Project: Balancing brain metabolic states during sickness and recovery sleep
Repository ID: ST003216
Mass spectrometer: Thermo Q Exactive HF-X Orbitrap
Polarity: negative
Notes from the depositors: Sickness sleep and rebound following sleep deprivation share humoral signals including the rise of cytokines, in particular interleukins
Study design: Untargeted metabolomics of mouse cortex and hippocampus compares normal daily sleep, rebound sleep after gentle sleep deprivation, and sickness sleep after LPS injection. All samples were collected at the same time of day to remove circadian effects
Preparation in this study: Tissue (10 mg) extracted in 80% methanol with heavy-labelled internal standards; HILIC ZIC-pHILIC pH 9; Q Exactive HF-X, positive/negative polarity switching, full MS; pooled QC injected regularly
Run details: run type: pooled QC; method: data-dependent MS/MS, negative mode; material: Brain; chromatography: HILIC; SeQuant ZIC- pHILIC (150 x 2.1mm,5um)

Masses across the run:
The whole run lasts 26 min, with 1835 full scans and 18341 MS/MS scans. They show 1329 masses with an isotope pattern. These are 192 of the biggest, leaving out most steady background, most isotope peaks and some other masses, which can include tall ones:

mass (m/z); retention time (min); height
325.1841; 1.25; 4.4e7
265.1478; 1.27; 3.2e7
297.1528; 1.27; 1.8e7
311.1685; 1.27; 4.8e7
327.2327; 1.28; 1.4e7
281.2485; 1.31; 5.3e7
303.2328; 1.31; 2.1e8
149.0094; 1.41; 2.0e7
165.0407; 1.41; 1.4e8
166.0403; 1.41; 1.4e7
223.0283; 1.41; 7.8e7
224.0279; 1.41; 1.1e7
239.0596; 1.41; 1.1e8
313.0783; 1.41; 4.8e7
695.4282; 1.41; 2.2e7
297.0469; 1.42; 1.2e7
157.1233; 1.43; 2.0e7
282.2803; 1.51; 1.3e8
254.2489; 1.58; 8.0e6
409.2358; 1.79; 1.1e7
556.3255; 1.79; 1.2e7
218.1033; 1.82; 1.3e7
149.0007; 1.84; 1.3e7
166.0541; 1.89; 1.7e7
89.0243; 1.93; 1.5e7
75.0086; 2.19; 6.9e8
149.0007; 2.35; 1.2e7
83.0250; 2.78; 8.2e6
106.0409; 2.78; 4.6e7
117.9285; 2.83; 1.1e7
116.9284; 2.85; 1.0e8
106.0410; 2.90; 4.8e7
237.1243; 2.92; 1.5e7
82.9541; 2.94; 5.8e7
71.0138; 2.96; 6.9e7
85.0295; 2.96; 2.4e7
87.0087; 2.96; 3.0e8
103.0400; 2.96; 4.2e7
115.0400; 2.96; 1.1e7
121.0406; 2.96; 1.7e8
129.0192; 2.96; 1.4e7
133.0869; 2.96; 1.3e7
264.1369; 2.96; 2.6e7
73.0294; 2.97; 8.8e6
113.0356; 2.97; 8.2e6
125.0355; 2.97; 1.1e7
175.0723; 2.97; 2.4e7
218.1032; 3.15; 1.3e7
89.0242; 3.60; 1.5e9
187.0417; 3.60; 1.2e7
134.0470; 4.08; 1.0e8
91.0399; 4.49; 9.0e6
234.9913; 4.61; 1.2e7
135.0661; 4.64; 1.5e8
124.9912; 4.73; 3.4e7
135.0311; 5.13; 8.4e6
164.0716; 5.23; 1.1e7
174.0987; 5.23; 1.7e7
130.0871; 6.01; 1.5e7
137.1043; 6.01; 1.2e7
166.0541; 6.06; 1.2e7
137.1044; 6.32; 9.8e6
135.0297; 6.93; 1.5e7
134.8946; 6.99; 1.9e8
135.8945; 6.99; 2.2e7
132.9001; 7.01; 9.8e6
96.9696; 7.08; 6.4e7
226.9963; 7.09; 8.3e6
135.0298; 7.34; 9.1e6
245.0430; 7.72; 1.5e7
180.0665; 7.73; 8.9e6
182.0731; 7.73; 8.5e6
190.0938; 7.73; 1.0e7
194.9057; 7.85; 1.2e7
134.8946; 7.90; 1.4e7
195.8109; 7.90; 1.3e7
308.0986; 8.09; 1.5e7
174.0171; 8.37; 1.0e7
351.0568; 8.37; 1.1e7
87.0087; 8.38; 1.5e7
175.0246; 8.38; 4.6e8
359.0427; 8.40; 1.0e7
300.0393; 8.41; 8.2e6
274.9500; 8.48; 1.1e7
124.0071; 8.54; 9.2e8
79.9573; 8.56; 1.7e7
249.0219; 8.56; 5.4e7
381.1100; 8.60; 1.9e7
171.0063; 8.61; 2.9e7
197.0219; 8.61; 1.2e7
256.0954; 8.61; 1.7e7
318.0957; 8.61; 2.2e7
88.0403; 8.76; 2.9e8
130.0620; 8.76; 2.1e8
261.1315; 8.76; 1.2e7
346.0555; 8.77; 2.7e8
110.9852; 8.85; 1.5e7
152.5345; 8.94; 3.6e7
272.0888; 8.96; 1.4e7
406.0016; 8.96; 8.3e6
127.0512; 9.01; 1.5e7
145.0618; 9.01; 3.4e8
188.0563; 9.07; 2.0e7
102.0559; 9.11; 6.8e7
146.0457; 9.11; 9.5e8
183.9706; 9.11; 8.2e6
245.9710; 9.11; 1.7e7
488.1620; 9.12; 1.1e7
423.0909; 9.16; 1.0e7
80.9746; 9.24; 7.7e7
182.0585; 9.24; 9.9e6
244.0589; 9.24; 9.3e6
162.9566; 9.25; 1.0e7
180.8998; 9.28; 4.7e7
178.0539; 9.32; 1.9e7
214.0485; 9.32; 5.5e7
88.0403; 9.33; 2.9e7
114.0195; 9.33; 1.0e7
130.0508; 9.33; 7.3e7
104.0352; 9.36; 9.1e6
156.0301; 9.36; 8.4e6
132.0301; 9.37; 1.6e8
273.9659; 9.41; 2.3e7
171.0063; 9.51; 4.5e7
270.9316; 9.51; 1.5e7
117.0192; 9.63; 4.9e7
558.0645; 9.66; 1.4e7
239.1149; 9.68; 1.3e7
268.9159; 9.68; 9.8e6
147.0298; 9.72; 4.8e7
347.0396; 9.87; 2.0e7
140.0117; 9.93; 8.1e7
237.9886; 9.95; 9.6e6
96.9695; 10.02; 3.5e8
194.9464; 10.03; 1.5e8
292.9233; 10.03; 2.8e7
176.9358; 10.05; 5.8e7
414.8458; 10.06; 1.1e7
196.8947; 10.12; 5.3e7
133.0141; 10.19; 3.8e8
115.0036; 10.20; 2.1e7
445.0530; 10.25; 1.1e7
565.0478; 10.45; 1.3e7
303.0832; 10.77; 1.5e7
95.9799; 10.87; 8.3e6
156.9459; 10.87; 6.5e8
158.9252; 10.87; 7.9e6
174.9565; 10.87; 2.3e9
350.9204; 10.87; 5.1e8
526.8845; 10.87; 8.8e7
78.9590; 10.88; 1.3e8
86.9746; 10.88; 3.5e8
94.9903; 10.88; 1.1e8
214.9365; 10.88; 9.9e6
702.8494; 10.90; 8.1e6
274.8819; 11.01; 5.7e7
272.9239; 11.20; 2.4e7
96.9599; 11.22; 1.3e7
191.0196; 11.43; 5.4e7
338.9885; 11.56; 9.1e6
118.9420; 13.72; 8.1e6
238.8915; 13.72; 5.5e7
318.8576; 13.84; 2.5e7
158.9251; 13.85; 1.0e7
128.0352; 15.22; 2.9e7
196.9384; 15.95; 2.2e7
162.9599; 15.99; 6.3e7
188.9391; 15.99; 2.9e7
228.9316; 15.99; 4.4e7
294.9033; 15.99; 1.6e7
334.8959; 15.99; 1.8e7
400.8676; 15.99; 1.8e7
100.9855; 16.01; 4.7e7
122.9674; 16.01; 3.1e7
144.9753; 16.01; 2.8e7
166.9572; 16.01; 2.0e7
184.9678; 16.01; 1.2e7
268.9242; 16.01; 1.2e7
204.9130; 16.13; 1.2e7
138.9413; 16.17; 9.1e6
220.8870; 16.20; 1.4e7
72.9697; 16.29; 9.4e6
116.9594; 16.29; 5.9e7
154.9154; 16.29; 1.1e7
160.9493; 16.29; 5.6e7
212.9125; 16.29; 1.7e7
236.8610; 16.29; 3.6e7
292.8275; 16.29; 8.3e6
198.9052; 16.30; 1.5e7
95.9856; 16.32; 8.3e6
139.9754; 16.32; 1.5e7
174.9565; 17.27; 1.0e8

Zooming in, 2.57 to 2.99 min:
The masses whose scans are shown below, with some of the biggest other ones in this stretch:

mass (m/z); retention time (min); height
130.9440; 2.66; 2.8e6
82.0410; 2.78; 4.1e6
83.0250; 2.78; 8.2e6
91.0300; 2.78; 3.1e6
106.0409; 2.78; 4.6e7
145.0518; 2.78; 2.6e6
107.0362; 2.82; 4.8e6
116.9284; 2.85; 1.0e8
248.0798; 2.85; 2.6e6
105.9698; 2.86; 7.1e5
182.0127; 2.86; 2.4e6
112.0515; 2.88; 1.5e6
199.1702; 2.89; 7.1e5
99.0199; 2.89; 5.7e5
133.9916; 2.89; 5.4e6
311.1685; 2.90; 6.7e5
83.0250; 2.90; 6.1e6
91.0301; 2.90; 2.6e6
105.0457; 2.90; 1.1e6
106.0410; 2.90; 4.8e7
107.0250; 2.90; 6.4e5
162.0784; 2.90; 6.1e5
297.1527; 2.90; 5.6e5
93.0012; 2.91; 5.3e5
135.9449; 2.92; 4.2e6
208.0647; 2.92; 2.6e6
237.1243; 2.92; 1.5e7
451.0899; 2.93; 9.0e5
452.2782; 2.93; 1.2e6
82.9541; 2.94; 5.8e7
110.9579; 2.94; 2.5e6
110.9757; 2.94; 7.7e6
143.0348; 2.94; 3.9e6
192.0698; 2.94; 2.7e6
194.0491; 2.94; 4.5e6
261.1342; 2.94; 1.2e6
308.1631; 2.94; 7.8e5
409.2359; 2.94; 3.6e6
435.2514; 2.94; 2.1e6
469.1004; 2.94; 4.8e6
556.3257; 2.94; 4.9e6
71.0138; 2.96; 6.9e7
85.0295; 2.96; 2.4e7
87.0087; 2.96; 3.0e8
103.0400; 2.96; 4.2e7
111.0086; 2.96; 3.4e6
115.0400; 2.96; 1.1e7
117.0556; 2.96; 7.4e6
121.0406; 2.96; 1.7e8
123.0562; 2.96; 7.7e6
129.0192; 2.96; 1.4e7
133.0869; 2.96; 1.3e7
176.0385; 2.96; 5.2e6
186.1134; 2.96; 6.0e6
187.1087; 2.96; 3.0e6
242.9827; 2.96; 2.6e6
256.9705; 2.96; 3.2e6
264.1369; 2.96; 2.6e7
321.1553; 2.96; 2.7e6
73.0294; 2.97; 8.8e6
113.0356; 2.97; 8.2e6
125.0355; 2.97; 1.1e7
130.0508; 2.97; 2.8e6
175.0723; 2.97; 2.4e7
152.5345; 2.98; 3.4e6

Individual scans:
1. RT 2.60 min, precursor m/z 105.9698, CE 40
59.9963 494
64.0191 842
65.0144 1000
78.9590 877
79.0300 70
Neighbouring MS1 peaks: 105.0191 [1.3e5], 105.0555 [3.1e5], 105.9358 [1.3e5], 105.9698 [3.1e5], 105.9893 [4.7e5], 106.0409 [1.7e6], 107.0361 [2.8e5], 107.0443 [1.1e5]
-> Neutral losses: HCN to 78.9590. The spectrum may be mixed.

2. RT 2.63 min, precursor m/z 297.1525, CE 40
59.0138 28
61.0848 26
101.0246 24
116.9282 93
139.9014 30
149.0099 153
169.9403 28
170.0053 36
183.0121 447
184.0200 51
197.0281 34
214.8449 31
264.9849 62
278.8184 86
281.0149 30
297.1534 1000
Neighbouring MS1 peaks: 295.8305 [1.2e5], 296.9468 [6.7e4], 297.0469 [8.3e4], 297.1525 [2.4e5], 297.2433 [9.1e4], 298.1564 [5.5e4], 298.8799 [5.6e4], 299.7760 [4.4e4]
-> C16H25O3S-; most likely C16H26O3S as [M-H]-. No structure assigned. Likely class: Benzene and substituted derivatives.
Fragment ions: 297.1534 precursor | 197.0281 C9H9O3S- | 184.0200 C8H8O3S-• | 183.0121 C8H7O3S- | 101.0246 C4H5O3- | 59.0138 C2H3O2-

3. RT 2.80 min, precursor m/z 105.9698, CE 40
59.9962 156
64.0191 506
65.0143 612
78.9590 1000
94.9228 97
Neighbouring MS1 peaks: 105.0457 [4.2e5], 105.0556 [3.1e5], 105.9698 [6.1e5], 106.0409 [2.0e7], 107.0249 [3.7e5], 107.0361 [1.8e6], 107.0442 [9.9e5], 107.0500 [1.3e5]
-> Neutral losses: HCN to 78.9590. The spectrum may be mixed.

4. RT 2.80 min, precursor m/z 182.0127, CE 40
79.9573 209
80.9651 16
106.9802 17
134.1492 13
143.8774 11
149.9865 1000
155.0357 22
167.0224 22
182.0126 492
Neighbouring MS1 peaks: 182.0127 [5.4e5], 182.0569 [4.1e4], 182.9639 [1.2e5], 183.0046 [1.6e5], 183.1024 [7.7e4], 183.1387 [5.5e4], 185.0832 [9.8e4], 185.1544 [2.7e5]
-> Likely 2-(methoxycarbonylamino)ethanesulfonic acid, COC(=O)NCCS(=O)(=O)O (C4H9NO5S, [M-H]-). Likely class: Organic sulfonic acids and derivatives.
Ranked candidates for C4H9NO5S [M-H]-: 2-(methoxycarbonylamino)ethanesulfonic acid, COC(=O)NCCS(=O)(=O)O (0.79) | none of these (0.21)
Fragment ions: 182.0126 precursor | 149.9865 C3H4NO4S-

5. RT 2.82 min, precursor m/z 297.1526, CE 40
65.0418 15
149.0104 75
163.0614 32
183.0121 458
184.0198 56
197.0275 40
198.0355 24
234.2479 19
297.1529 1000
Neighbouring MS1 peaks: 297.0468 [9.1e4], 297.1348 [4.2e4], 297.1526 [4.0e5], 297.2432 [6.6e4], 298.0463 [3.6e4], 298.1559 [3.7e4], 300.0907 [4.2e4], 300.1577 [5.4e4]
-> Tentatively 4-decan-3-ylbenzenesulfonic acid, CCCCCCCC(CC)c1ccc(S(=O)(=O)O)cc1 or a related isomer (C16H26O3S, [M-H]-).
Fragment ions: 297.1529 precursor | 197.0275 C9H9O3S- | 184.0198 C8H8O3S-• | 183.0121 C8H7O3S-

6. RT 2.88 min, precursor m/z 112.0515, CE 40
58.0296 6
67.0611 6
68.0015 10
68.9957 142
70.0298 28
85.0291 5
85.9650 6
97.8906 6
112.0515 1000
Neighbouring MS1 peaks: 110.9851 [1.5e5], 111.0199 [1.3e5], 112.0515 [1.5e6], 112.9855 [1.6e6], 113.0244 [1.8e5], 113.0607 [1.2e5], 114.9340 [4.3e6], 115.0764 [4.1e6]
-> Ion formula probably C4H6N3O-. The call may need more than this one scan.

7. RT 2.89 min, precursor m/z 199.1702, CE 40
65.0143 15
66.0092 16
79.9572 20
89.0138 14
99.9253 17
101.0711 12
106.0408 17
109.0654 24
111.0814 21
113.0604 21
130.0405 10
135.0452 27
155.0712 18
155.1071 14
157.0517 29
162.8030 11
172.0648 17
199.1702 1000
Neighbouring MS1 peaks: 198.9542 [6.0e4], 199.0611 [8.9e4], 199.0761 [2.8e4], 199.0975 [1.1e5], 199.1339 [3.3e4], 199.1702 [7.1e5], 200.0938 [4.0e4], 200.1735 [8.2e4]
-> Composition C12H23O2-; not identified further.

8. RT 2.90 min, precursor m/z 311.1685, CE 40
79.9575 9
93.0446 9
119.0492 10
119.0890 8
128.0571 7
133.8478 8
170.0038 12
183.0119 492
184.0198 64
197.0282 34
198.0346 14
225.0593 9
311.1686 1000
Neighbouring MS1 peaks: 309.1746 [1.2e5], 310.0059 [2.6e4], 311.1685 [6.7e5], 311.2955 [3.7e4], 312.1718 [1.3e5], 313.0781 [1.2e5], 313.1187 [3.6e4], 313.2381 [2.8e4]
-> C17H27O3S-; most likely C17H28O3S as [M-H]-. No structure assigned.
Ranked candidates for C17H28O3S [M-H]-: 4-undecan-3-ylbenzenesulfonic acid, CCCCCCCCC(CC)c1ccc(S(=O)(=O)O)cc1 (0.13) | 4-undecan-6-ylbenzenesulfonic acid, CCCCCC(CCCCC)c1ccc(S(=O)(=O)O)cc1 (0.11) | C11-LAS, CCCCCCC(CCCC)c1ccc(S(=O)(=O)O)cc1 (0.07) | 4-undecan-2-ylbenzenesulfonic acid, CCCCCCCCCC(C)c1ccc(S(=O)(=O)O)cc1 (0.07) | none of these (0.62)
Fragment ions: 311.1686 precursor | 197.0282 C9H9O3S- | 184.0198 C8H8O3S-• | 183.0119 C8H7O3S-

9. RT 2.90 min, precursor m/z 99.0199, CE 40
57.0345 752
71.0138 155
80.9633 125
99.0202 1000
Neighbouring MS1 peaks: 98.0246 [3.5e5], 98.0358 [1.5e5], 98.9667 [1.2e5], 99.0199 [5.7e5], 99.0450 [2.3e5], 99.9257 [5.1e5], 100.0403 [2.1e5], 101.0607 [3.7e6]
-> Composition C3H3N2O2-; not identified further.

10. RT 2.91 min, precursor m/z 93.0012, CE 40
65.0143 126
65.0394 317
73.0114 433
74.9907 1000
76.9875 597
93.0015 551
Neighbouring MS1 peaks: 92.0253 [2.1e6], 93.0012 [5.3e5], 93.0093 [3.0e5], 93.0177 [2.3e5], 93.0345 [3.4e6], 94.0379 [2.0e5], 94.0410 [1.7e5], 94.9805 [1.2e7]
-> Neutral losses: H2O to 74.9907. The spectrum may be mixed.

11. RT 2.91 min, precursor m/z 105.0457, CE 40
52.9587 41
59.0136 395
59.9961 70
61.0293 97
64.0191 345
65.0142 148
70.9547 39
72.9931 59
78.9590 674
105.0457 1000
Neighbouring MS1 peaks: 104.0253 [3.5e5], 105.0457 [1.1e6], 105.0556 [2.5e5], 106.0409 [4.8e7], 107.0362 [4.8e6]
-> Small ions: 64.0191 C4H2N-.

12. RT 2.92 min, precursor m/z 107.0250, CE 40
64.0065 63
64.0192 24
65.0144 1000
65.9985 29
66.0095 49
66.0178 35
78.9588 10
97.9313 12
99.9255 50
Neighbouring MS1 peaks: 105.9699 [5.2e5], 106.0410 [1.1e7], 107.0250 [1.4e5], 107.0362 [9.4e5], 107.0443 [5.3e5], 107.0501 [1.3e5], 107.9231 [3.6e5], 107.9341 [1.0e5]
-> C5H3N2O-; most likely C5H4N2O as [M-H]-. No structure assigned.
Ranked candidates for C5H4N2O [M-H]-: 2-(1-hydroxyethylidene)propanedinitrile, CC(O)=C(C#N)C#N (0.12) | 5-methyl-1,2-oxazole-4-carbonitrile, Cc1oncc1C#N (0.04) | none of these (0.84)
Fragment ions: 65.0144 C3HN2-

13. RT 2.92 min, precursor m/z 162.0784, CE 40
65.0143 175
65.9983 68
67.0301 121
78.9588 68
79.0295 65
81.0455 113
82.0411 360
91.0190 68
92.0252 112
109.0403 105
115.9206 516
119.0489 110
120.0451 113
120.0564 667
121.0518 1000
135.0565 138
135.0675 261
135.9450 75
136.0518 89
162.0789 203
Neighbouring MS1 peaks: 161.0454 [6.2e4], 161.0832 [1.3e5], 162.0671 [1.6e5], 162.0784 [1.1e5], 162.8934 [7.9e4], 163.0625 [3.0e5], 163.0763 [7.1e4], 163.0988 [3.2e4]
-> Composition C7H8N5-; not identified further.
Fragment ions: 162.0789 precursor | 135.0675 C6H7N4- | 121.0518 C5H5N4- | 120.0564 C6H6N3- | 119.0489 C6H5N3-• | 92.0252 C4H2N3- | 82.0411 C3H4N3- | 81.0455 C4H5N2- | 79.0295 C4H3N2- | 67.0301 C3H3N2- | 65.0143 C3HN2-

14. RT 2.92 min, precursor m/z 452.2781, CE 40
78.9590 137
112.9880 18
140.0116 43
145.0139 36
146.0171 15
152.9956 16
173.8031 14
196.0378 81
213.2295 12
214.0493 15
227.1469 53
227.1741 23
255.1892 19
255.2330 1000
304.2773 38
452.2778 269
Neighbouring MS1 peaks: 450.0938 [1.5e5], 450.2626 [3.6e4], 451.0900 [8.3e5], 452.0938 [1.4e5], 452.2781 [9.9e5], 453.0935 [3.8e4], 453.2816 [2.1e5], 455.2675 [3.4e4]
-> Fragments are those of a lysophosphatidylethanolamine. Mass fits LPE 16:0, C21H44NO7P, as [M-H]-.
Fragment ions: 452.2778 precursor | 255.2330 C16H31O2- | 196.0378 C5H11NO5P- | 140.0116 C2H7NO4P- | 78.9590 O3P-

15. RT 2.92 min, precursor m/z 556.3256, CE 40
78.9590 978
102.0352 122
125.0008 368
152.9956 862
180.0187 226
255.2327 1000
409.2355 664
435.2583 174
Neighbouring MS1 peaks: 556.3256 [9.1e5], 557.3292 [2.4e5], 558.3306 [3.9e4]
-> The ion is best explained as C25H51NO10P-.
Fragment ions: 409.2355 C19H38O7P- | 255.2327 C16H31O2- | 152.9956 C3H6O5P- | 125.0008 C2H6O4P- | 102.0352 C7H4N- | 78.9590 O3P-

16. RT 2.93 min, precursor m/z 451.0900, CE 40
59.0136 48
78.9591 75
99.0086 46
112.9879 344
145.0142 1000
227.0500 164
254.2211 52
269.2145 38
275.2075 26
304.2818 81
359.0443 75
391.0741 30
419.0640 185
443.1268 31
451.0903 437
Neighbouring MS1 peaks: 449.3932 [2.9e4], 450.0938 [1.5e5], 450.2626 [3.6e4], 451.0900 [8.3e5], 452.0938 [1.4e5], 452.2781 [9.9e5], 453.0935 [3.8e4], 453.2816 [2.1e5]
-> Tentative formulas, best first: C17H23O12S- 0.15. Neutral losses: CH4O to 419.0640. Small ions: 145.0142 C5H5O5-.

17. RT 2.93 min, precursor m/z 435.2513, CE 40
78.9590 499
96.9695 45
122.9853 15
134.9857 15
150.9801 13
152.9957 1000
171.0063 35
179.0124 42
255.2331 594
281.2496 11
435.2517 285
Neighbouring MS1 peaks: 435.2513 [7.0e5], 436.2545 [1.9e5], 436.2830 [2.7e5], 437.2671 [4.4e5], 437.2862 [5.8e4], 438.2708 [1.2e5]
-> C21H41O7P, [M-H]-: LPA 18:1 or an isomer (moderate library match).
Fragment ions: 435.2517 precursor | 171.0063 C3H8O6P- | 152.9957 C3H6O5P- | 96.9695 H2O4P- | 78.9590 O3P-

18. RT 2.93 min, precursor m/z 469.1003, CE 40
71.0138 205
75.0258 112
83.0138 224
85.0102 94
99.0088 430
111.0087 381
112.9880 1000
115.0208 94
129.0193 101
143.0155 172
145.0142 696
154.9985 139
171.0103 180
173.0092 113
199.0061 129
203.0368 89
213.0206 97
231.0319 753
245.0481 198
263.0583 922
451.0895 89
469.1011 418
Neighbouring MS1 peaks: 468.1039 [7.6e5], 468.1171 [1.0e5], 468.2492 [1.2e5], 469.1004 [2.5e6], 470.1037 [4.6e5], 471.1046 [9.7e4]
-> Small ions: 173.0092 C6H5O6-, 145.0142 C5H5O5-, 129.0193 C5H5O4-, 111.0087 C5H3O3-, 99.0088 C4H3O3-, 83.0138 C4H3O2-, 71.0138 C3H3O2-.

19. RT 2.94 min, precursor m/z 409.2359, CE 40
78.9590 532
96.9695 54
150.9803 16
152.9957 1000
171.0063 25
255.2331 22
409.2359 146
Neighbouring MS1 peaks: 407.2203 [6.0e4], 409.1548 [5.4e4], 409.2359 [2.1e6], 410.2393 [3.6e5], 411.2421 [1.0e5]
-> Elutes with scan 15, whose fragments include this mass, so it may be a piece formed before the scan. Going by this scan only: Composition C19H38O7P-; not identified further.
Fragment ions: 409.2359 precursor | 152.9957 C3H6O5P- | 96.9695 H2O4P- | 78.9590 O3P-

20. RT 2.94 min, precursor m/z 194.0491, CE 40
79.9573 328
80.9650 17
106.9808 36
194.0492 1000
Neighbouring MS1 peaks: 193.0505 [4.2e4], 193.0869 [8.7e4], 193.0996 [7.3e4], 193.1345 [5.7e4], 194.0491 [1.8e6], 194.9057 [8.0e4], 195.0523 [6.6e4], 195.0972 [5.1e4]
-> Best structure, with high confidence: MES, O=S(=O)(O)CCN1CCOCC1 (C6H13NO4S, [M-H]-).
Ranked candidates for C6H13NO4S [M-H]-: MES, O=S(=O)(O)CCN1CCOCC1 (0.91) | none of these (0.09)
Fragment ions: 194.0492 precursor | 106.9808 C2H3O3S- | 80.9650 HO3S-

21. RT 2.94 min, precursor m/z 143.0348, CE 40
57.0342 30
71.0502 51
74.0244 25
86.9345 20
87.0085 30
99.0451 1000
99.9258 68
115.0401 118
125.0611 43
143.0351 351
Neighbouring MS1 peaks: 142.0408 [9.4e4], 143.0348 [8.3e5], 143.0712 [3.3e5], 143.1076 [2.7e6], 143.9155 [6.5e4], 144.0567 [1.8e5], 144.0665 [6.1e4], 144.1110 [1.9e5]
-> Composition C6H7O4-; not identified further.
Fragment ions: 143.0351 precursor | 115.0401 C5H7O3- | 99.0451 C5H7O2- | 71.0502 C4H7O-

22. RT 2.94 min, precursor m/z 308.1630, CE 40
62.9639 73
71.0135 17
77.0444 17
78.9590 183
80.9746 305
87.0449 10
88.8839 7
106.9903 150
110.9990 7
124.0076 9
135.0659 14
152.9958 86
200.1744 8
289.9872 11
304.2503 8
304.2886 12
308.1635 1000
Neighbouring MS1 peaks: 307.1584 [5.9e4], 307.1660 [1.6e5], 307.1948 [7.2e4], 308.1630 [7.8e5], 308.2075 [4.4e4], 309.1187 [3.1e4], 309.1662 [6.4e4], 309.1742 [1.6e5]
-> Ion formula probably C13H27NO5P-.
Ranked candidates for C13H28NO5P [M-H]-: CC(C)CCCCCCCOP(=O)(O)CCC(=O)NO (0.12) | 2-[3,7-dimethyloctyl(phosphonomethyl)amino]acetic acid, CC(C)CCCC(C)CCN(CC(=O)O)CP(=O)(O)O (0.06) | 2-[decyl(phosphonomethyl)amino]acetic acid, CCCCCCCCCCN(CC(=O)O)CP(=O)(O)O (0.05) | none of these (0.77)
Fragment ions: 308.1635 precursor | 152.9958 C3H6O5P- | 106.9903 C2H4O3P- | 80.9746 H2O3P- | 78.9590 O3P- | 71.0135 C3H3O2-

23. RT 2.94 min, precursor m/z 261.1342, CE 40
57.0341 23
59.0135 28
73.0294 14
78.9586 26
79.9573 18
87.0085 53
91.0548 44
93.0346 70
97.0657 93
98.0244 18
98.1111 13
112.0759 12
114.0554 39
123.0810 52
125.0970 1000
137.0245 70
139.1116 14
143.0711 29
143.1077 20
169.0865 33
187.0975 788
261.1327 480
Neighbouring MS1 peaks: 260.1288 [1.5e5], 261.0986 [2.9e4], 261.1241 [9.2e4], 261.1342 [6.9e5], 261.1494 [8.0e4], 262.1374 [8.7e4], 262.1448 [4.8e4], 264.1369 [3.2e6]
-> Composition C12H21O6-; not identified further. Likely class: Hydroxy acids and derivatives.
Fragment ions: 261.1327 precursor | 187.0975 C9H15O4- | 137.0245 C7H5O3- | 125.0970 C8H13O- | 123.0810 C8H11O- | 97.0657 C6H9O- | 93.0346 C6H5O- | 91.0548 C7H7- | 87.0085 C3H3O3-

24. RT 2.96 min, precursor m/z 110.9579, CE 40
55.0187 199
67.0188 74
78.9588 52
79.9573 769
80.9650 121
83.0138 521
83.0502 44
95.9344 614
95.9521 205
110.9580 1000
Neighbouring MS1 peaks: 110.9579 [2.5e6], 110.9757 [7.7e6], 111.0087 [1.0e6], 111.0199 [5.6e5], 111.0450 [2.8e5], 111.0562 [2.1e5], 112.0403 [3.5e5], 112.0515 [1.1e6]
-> No annotation. The spectrum may be mixed.

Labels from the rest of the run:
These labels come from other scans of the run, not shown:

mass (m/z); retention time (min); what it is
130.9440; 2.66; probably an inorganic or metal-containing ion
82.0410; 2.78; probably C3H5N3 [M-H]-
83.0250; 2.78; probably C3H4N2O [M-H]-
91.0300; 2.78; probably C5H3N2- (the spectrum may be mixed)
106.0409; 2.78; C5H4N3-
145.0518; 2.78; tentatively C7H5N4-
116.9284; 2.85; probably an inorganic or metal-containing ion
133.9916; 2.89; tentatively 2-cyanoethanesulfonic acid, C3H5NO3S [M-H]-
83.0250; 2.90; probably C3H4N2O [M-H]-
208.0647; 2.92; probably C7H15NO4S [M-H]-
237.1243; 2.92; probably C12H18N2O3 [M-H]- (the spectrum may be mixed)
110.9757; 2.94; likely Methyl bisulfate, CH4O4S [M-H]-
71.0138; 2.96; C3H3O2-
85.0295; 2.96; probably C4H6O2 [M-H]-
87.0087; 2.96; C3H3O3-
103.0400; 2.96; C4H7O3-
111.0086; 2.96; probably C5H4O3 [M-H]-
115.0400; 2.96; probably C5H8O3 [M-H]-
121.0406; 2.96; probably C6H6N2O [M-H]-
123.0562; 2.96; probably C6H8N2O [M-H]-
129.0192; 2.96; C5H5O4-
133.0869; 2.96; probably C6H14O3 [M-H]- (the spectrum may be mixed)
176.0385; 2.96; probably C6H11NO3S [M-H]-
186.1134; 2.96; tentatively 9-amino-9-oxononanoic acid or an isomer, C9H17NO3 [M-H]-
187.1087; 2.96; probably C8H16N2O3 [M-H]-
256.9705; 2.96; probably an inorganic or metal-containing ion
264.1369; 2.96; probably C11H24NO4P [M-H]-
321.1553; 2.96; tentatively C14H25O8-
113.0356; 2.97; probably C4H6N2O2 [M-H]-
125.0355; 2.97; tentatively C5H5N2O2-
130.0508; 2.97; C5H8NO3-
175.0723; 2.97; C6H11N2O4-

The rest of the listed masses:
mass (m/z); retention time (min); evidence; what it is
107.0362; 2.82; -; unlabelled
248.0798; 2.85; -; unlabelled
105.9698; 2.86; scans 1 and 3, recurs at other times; unlabelled (perhaps background, or a peak's tail)
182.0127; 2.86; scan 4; likely 2-(methoxycarbonylamino)ethanesulfonic acid, C4H9NO5S [M-H]-
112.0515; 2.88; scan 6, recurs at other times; tentatively C4H6N3O- (perhaps background, or a peak's tail)
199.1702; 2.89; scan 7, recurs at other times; probably C12H23O2- (perhaps background, or a peak's tail)
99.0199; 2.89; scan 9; probably C3H3N2O2-
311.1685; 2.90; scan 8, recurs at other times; probably C17H28O3S [M-H]- (perhaps background, or a peak's tail)
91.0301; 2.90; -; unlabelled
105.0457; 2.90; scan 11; unlabelled
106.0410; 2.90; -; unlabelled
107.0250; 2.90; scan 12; probably C5H4N2O [M-H]-
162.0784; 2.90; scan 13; C7H8N5-
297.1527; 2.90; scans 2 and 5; tentatively 4-decan-3-ylbenzenesulfonic acid or an isomer, C16H26O3S [M-H]-, usually a lab contaminant
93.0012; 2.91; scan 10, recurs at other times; unlabelled (perhaps background, or a peak's tail)
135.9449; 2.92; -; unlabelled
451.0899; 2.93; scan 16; unlabelled
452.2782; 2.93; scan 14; LPE 16:0, C21H44NO7P [M-H]-
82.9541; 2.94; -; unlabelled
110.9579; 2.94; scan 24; unlabelled
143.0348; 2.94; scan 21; C6H7O4-
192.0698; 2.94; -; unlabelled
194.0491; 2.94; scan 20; MES, C6H13NO4S [M-H]-, usually a lab contaminant
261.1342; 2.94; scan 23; C12H21O6-
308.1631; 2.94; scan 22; tentatively C13H27NO5P-
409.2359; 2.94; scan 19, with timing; C19H38O7P-, probably an in-source fragment of the molecule that gives 556.3257 (C25H51NO10P-)
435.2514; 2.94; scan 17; tentatively LPA 18:1 or an isomer, C21H41O7P [M-H]-
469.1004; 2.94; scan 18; unlabelled
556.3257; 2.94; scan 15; C25H51NO10P-
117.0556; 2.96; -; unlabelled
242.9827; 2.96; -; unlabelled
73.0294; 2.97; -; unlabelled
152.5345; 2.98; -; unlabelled